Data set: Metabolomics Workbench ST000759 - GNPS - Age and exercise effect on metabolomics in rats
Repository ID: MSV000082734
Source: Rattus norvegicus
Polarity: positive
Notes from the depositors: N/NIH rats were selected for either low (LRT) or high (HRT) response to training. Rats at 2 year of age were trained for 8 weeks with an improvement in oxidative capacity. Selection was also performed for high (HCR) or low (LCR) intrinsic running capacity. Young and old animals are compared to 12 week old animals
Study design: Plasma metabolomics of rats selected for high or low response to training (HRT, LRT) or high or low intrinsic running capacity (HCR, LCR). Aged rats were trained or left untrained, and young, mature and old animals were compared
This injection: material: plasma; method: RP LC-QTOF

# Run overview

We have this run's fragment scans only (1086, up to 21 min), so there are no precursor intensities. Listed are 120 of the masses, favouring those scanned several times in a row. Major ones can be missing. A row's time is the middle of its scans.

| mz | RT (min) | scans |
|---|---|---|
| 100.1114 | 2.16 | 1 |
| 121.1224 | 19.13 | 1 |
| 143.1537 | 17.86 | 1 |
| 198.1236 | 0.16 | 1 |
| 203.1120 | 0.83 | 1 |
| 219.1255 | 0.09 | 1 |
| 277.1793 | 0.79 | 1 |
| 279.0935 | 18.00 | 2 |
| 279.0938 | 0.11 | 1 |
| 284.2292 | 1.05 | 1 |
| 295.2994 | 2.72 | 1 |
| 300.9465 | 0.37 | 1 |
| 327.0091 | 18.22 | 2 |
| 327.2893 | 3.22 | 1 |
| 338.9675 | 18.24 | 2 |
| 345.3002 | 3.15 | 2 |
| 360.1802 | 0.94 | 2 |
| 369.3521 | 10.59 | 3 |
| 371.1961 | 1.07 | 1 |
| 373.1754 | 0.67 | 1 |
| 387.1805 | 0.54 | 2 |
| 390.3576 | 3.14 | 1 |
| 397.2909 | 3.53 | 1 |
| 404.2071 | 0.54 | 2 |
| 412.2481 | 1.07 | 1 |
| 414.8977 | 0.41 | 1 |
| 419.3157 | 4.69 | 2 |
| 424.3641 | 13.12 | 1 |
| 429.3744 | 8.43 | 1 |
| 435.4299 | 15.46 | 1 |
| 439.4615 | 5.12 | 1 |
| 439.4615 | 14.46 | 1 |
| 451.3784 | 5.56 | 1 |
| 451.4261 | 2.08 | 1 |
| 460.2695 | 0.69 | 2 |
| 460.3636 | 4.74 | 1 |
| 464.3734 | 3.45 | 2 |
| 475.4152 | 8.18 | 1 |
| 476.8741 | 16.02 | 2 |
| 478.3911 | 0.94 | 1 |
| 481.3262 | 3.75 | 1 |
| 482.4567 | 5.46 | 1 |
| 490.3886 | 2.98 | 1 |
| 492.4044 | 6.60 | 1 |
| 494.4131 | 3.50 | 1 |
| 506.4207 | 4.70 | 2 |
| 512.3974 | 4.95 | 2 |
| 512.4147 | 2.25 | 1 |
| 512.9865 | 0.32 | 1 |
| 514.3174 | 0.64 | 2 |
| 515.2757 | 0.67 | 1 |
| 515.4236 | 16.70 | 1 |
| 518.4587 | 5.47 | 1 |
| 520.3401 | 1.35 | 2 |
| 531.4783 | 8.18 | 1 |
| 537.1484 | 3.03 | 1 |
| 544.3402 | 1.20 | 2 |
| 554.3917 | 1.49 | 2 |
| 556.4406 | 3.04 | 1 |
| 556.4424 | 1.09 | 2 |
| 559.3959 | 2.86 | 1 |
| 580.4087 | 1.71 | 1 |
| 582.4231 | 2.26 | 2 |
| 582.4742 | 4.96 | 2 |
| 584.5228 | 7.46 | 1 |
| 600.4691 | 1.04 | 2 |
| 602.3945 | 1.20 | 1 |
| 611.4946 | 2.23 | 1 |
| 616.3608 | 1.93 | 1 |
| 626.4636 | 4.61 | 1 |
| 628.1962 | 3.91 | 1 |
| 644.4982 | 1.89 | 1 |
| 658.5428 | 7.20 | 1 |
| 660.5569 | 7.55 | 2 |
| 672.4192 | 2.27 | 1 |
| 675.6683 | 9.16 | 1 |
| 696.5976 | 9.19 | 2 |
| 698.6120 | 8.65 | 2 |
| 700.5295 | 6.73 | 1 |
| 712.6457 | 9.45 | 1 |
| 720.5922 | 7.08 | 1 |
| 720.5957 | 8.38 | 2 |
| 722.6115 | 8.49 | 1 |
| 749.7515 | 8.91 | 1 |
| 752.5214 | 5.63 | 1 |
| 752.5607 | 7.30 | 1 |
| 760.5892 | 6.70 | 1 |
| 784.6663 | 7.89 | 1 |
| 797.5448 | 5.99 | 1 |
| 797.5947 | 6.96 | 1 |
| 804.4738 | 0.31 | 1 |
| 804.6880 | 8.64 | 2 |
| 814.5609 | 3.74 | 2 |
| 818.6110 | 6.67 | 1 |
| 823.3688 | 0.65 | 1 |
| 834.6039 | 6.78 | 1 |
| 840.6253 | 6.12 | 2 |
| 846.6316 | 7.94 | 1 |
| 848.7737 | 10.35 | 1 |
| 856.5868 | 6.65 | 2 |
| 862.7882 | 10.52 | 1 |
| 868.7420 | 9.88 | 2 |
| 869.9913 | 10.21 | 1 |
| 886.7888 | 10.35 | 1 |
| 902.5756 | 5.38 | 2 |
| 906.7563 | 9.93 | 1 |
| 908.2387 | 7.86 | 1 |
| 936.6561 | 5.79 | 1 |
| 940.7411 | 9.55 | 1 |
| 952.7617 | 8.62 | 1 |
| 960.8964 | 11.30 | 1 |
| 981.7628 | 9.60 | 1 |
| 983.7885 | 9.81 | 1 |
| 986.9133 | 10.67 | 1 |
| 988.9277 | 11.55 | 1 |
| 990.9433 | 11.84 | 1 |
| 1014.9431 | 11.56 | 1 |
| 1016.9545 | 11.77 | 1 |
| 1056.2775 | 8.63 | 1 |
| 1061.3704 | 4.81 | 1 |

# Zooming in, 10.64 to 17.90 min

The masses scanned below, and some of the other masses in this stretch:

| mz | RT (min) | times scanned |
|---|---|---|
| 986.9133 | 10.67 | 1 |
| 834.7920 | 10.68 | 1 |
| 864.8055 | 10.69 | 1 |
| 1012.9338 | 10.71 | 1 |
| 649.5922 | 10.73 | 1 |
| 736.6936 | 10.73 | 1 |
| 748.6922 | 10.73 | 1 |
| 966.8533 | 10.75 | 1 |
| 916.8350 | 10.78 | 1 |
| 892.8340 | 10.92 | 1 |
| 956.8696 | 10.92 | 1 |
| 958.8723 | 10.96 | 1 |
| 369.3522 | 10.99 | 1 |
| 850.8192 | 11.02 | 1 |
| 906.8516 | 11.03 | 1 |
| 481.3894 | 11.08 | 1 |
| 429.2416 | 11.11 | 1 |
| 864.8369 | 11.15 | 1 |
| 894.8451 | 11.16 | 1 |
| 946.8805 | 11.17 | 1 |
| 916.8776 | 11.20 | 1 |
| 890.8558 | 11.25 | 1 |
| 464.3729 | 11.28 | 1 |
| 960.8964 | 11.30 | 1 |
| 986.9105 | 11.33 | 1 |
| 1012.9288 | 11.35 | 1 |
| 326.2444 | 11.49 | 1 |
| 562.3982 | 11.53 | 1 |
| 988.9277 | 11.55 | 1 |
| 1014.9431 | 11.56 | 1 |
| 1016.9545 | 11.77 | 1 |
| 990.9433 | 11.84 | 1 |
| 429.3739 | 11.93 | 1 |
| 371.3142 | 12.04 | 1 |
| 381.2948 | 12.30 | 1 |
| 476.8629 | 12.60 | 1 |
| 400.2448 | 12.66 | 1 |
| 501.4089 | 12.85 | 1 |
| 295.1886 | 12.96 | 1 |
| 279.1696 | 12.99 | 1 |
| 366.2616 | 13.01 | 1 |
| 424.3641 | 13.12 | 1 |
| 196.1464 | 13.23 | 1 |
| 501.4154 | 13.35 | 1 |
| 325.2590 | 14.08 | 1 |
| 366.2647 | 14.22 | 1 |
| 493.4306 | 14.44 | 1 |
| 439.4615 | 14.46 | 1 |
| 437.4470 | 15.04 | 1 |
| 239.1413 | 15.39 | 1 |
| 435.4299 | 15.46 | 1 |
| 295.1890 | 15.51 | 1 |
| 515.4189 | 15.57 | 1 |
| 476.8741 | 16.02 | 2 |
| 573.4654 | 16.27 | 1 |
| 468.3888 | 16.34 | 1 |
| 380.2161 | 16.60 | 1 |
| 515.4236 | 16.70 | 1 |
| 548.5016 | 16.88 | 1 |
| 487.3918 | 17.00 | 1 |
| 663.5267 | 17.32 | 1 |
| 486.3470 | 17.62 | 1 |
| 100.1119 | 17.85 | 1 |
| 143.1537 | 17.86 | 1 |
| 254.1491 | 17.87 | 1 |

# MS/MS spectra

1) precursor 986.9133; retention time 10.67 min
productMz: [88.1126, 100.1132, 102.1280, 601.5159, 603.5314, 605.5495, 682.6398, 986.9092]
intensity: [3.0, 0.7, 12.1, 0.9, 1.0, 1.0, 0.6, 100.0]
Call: Best ion formula, uncertain: C63H120NO6+. Confidence 0.80. Class: Glycerolipids.
Assigned peaks:
  986.9092 = C63H120NO6+ (precursor)
  682.6398 = C42H84NO5+
  605.5495 = C39H73O4+
  603.5314 = C39H71O4+
  601.5159 = C39H69O4+

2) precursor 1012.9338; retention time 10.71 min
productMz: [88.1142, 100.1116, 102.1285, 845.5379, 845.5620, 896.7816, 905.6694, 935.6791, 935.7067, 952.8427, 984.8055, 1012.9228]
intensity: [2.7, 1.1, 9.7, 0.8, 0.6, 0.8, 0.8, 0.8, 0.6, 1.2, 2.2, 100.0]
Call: Best ion formula, uncertain: C65H122NO6+. A better scan would help confirm this. Confidence 0.86.

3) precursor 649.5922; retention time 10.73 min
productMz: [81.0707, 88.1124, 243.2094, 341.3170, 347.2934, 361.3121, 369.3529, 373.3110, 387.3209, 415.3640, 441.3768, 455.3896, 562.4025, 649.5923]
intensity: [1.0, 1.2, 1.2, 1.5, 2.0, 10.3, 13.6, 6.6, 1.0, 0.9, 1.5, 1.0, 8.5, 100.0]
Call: Tentatively the lipid CE 18:2 (C45H76O2, [M+H]+). Confidence 0.61.
Assigned peaks:
  649.5923 = C45H77O2+ (precursor)
  455.3896 = C31H51O2+ loss of C14H26
  373.3110 = C25H41O2+
  369.3529 = C27H45+
  361.3121 = C24H41O2+
  347.2934 = C23H39O2+
  243.2094 = C18H27+
  81.0707 = C6H9+

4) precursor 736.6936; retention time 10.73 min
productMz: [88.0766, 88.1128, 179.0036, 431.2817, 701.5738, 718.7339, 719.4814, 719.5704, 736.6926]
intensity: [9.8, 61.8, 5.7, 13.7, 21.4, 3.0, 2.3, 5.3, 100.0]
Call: Low-mass fragments fit 88.1128 C5H14N+, 88.0766 C4H10NO+.

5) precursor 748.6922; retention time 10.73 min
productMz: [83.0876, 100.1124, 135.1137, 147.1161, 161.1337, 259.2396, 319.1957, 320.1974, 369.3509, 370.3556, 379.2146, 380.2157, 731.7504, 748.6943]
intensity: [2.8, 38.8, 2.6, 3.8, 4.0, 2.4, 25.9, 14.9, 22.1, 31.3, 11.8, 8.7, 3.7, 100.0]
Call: Best ion formula, uncertain: C51H90NO2+.

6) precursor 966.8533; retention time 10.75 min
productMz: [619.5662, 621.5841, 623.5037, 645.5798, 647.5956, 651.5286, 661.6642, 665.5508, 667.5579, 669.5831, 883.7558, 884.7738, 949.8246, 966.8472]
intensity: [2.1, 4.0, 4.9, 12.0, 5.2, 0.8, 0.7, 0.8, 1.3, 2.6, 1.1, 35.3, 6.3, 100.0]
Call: Ion formula C62H112NO6+; adduct and structure open. Confidence 0.92. Class: Glycerolipids.
Assigned peaks:
  966.8472 = C62H112NO6+ (precursor)
  949.8246 = C62H109O6+ loss of NH3
  884.7738 = C56H102NO6+ loss of C6H10
  669.5831 = C44H77O4+
  647.5956 = C42H79O4+
  645.5798 = C42H77O4+
  623.5037 = C41H67O4+
  621.5841 = C40H77O4+
  619.5662 = C40H75O4+

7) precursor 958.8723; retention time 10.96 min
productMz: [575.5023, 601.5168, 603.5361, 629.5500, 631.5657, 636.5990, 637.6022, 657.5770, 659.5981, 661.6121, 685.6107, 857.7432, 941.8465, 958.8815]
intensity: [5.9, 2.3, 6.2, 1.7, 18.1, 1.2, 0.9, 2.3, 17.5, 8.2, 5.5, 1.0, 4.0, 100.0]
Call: Best ion formula, uncertain: C61H116NO6+.
Assigned peaks:
  958.8815 = C61H116NO6+ (precursor)
  941.8465 = C61H113O6+ loss of NH3
  685.6107 = C45H81O4+
  661.6121 = C43H81O4+
  659.5981 = C43H79O4+
  657.5770 = C43H77O4+
  631.5657 = C41H75O4+
  629.5500 = C41H73O4+
  603.5361 = C39H71O4+
  601.5168 = C39H69O4+
  575.5023 = C37H67O4+

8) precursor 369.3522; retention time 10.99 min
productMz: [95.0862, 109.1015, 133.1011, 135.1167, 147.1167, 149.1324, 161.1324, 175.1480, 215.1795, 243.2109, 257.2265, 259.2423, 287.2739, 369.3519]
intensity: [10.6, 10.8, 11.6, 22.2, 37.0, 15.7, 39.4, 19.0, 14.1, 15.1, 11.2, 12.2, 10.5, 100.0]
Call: Ion formula C27H45+; adduct and structure open. Confidence 1.00. Class: Steroids and steroid derivatives.
Assigned peaks:
  369.3519 = C27H45+ (precursor)
  287.2739 = C21H35+ loss of C6H10
  259.2423 = C19H31+ loss of C8H14
  257.2265 = C19H29+ loss of C8H16
  243.2109 = C18H27+ loss of C9H18
  215.1795 = C16H23+ loss of C11H22
  175.1480 = C13H19+ loss of C14H26
  161.1324 = C12H17+
  149.1324 = C11H17+
  147.1167 = C11H15+
  135.1167 = C10H15+
  133.1011 = C10H13+
  109.1015 = C8H13+
  95.0862 = C7H11+

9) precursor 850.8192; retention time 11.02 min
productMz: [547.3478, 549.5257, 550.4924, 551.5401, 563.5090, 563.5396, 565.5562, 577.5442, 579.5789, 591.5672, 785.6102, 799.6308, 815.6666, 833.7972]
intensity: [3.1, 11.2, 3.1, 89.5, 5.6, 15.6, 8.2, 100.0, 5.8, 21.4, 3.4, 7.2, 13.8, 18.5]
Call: Best ion formula, uncertain: C54H108NO5+. A better scan would help confirm this. Confidence 0.88.
Assigned peaks:
  833.7972 = C54H105O5+ loss of NH3
  591.5672 = C39H75O3+
  565.5562 = C37H73O3+
  563.5396 = C37H71O3+
  551.5401 = C36H71O3+
  549.5257 = C36H69O3+

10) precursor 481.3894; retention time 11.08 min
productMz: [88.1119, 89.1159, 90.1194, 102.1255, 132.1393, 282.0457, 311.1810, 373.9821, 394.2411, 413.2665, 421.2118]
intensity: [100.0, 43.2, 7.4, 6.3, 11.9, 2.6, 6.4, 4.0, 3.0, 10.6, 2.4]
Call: Low-mass fragments fit 132.1393 C7H18NO+, 88.1119 C5H14N+.

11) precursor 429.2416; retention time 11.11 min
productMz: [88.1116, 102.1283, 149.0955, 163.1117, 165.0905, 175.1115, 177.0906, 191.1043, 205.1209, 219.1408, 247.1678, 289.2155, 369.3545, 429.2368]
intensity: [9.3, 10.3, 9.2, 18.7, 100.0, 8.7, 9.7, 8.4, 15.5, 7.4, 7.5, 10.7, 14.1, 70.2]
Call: Low-mass fragments fit 102.1283 C6H16N+, 88.1116 C5H14N+.

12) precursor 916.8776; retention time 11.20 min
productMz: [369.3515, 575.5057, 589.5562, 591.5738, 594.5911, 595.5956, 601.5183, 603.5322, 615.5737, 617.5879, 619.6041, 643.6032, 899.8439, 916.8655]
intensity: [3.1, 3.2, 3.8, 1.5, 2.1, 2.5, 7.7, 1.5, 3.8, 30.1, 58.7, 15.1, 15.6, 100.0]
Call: Best ion formula, uncertain: C59H114NO5+.
Assigned peaks:
  916.8655 = C59H114NO5+ (precursor)
  899.8439 = C59H111O5+ loss of NH3
  643.6032 = C43H79O3+
  619.6041 = C41H79O3+
  617.5879 = C41H77O3+
  615.5737 = C41H75O3+
  589.5562 = C39H73O3+
  575.5057 = C37H67O4+
  369.3515 = C27H45+

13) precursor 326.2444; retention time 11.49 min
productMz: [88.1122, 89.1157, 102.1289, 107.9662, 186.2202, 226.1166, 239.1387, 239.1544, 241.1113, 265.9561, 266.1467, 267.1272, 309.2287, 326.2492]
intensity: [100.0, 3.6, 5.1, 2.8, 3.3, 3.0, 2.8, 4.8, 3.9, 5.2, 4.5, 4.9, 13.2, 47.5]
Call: Low-mass fragments fit 102.1289 C6H16N+, 88.1122 C5H14N+. Candidate ion formulas, none certain: C17H32N3O3+ 0.09.

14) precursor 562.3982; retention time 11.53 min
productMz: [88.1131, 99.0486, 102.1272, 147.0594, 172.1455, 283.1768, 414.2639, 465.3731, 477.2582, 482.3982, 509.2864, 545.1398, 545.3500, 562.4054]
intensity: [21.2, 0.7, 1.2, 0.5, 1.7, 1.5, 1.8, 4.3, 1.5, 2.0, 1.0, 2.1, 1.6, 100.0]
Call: Low-mass fragments fit 102.1272 C6H16N+, 88.1131 C5H14N+.

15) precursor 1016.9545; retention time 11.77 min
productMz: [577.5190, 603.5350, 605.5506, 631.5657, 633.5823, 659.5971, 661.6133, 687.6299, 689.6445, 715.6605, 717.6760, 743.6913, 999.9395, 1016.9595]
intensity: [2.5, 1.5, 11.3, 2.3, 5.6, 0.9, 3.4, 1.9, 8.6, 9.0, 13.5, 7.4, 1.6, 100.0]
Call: Level 3: TG 62:2 | C65H122O6 | [M+NH4]+.
Assigned peaks:
  1016.9595 = C65H126NO6+ (precursor)
  999.9395 = C65H123O6+ loss of NH3
  743.6913 = C49H91O4+
  717.6760 = C47H89O4+
  715.6605 = C47H87O4+
  689.6445 = C45H85O4+
  687.6299 = C45H83O4+
  661.6133 = C43H81O4+
  659.5971 = C43H79O4+
  633.5823 = C41H77O4+
  631.5657 = C41H75O4+
  605.5506 = C39H73O4+
  603.5350 = C39H71O4+
  577.5190 = C37H69O4+

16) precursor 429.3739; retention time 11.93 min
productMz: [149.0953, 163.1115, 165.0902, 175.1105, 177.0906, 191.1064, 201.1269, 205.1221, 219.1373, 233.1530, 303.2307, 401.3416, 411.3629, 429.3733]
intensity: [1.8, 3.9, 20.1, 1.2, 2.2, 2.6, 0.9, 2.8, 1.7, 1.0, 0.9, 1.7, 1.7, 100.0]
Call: Ion formula C29H49O2+; adduct and structure open. Confidence 0.99.
Assigned peaks:
  429.3733 = C29H49O2+ (precursor)
  411.3629 = C29H47O+ loss of H2O
  401.3416 = C27H45O2+ loss of C2H4
  303.2307 = C20H31O2+ loss of C9H18
  233.1530 = C15H21O2+ loss of C14H28
  219.1373 = C14H19O2+
  205.1221 = C13H17O2+
  201.1269 = C14H17O+
  191.1064 = C12H15O2+
  177.0906 = C11H13O2+
  175.1105 = C12H15O+
  165.0902 = C10H13O2+
  163.1115 = C11H15O+
  149.0953 = C10H13O+

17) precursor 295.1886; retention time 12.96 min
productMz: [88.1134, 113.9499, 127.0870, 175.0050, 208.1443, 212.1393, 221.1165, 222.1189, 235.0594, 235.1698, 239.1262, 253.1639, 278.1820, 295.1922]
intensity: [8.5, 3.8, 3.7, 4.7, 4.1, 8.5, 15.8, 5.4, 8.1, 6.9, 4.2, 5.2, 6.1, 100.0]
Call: Mass differences fit C4H8 to 239.1262.

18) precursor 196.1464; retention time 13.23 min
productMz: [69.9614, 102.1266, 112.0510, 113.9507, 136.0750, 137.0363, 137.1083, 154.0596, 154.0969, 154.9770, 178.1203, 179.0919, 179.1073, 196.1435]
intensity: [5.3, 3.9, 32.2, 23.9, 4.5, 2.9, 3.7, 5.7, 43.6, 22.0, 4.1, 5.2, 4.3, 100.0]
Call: Low-mass fragments fit 137.1083 C8H13N2+, 102.1266 C6H16N+.

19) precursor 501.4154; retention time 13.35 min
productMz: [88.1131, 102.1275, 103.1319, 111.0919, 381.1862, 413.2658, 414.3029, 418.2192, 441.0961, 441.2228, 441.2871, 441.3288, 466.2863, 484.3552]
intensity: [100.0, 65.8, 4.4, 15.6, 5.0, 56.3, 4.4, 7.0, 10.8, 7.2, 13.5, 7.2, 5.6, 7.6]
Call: Low-mass fragments fit 111.0919 C6H11N2+, 102.1275 C6H16N+, 88.1131 C5H14N+.

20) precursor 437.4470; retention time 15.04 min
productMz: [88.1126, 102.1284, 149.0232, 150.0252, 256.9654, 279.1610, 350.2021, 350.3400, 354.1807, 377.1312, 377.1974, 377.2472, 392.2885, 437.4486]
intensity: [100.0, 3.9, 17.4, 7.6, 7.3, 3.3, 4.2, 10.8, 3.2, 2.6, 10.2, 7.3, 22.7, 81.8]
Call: Low-mass fragments fit 88.1126 C5H14N+. Candidate ion formulas, none certain: C28H57N2O+ 0.20.

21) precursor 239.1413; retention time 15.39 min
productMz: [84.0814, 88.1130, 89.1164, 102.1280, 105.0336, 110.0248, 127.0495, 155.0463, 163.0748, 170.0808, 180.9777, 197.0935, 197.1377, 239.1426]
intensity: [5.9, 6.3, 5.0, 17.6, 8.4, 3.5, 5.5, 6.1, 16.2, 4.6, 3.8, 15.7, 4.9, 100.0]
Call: Mass differences fit C3H6 to 197.0935. Low-mass fragments fit 110.0248 C5H4NO2+, 102.1280 C6H16N+, 88.1130 C5H14N+, 84.0814 C5H10N+. Candidate ion formulas, none certain: C12H19N2O3+ 0.09.

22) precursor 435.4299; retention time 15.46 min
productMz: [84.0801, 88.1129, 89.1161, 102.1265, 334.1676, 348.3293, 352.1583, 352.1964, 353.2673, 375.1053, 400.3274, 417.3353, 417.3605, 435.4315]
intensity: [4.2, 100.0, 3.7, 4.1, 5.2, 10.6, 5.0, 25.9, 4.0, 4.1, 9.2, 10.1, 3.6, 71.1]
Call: Low-mass fragments fit 88.1129 C5H14N+. Candidate ion formulas, none certain: C28H55N2O+ 0.09.

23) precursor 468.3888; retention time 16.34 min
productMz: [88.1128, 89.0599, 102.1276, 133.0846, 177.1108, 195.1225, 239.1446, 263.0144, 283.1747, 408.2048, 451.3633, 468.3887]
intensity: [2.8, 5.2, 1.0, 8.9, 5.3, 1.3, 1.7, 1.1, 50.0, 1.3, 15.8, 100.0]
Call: Tentatively Hexaethylene glycol monododecyl ether, CCCCCCCCCCCCOCCOCCOCCOCCOCCOCCO or a related isomer (C24H50O7, [M+NH4]+). Confidence 0.51. Class: Organooxygen compounds.
Assigned peaks:
  468.3887 = C24H54NO7+ (precursor)
  451.3633 = C24H51O7+ loss of NH3
  283.1747 = C12H27O7+ loss of C12H27N
Possible structures for C24H50O7 [M+NH4]+ (probability):
  Hexaethylene glycol monododecyl ether, CCCCCCCCCCCCOCCOCCOCCOCCOCCOCCO 27%
  CCCCCCCCCCC(C)OCCOCCOCCOCCOCCOCCO (in silico) 4%
  CCCCCCCC(CCCC)OCCOCCOCCOCCOCCOCCO 3%
  something else 66%

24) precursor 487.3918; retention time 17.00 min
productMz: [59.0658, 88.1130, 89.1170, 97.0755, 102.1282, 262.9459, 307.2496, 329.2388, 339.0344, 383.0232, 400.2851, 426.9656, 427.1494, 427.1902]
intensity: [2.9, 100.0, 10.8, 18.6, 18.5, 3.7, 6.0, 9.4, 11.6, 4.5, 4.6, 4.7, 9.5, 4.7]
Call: Low-mass fragments fit 102.1282 C6H16N+, 88.1130 C5H14N+. Candidate ion formulas, none certain: C30H51N2O3+ 0.11.

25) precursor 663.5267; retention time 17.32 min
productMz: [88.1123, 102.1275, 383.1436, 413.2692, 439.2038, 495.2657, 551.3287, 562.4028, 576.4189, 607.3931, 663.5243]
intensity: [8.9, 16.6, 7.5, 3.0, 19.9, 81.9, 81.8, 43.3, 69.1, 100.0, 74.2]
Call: Low-mass fragments fit 102.1275 C6H16N+, 88.1123 C5H14N+.

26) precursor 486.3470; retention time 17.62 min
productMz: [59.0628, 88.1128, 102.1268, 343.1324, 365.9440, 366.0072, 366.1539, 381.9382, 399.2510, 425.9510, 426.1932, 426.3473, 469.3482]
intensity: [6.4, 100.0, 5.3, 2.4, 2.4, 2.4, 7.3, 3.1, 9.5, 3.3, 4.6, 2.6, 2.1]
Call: Low-mass fragments fit 102.1268 C6H16N+, 88.1128 C5H14N+.

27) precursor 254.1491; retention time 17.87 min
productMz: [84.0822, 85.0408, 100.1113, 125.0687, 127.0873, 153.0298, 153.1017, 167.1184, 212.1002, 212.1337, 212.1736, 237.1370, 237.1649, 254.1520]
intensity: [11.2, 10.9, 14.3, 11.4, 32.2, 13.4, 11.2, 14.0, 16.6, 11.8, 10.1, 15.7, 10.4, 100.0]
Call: Low-mass fragments fit 127.0873 C6H11N2O+, 100.1113 C6H14N+, 85.0408 C3H5N2O+.

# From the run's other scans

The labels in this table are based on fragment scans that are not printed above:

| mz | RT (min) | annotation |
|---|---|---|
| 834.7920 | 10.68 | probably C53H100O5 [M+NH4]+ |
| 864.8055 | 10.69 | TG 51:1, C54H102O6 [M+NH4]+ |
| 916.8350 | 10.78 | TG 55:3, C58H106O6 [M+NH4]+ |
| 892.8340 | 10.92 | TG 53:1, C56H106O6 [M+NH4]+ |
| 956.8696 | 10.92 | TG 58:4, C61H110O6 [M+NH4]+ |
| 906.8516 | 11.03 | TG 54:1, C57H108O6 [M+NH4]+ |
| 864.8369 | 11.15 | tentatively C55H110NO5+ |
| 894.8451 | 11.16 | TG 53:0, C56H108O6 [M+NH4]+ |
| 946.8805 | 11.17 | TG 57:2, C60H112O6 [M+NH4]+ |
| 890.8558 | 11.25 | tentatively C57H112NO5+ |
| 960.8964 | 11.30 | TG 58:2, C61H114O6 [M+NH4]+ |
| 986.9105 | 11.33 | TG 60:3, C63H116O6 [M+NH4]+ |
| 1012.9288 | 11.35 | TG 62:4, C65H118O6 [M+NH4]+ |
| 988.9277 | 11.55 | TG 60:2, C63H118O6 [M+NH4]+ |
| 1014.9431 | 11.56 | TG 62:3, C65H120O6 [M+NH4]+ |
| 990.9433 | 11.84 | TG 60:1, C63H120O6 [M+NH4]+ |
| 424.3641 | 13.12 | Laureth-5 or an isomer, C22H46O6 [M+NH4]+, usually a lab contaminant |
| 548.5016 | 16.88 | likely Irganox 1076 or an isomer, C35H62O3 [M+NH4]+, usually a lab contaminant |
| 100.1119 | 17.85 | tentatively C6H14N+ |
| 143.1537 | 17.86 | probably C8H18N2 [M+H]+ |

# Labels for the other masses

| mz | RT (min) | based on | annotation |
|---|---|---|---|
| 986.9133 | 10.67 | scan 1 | tentatively C63H120NO6+ |
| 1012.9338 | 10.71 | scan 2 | tentatively C65H122NO6+ |
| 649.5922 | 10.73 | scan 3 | tentatively CE 18:2, C45H76O2 [M+H]+ |
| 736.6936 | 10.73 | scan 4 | unlabelled |
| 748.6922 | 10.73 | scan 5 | tentatively C51H90NO2+ |
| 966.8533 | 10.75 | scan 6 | C62H112NO6+ |
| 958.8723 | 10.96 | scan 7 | tentatively C61H116NO6+ |
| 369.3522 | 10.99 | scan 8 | C27H45+ |
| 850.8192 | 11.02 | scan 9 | tentatively C54H108NO5+ |
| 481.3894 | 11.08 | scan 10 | unlabelled |
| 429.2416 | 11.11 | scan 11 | unlabelled |
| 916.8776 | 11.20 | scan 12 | tentatively C59H114NO5+ |
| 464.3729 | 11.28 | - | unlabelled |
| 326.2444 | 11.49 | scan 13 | unlabelled |
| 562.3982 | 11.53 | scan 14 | unlabelled |
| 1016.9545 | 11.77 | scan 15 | TG 62:2, C65H122O6 [M+NH4]+ |
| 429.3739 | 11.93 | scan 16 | C29H49O2+ |
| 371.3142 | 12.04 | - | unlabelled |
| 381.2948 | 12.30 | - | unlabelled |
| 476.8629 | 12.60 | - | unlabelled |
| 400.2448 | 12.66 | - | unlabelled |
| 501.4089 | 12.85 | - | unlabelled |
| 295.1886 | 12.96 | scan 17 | unlabelled |
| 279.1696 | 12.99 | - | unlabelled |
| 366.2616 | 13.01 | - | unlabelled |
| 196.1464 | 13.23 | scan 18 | unlabelled |
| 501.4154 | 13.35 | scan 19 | unlabelled |
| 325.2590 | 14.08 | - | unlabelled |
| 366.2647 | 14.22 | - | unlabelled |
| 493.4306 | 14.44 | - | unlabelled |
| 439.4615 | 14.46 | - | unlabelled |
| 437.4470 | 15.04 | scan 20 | unlabelled |
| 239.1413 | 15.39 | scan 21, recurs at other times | unlabelled (perhaps background, or a peak's tail) |
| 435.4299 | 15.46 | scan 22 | unlabelled |
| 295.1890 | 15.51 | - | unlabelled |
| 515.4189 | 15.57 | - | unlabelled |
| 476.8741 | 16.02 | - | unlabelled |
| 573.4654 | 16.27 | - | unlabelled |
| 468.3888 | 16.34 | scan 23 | tentatively Hexaethylene glycol monododecyl ether or an isomer, C24H50O7 [M+NH4]+, usually a lab contaminant |
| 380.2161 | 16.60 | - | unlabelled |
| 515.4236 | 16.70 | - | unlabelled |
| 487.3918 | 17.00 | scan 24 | unlabelled |
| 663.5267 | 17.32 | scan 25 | unlabelled |
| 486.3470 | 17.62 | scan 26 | unlabelled |
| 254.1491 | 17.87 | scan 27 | unlabelled |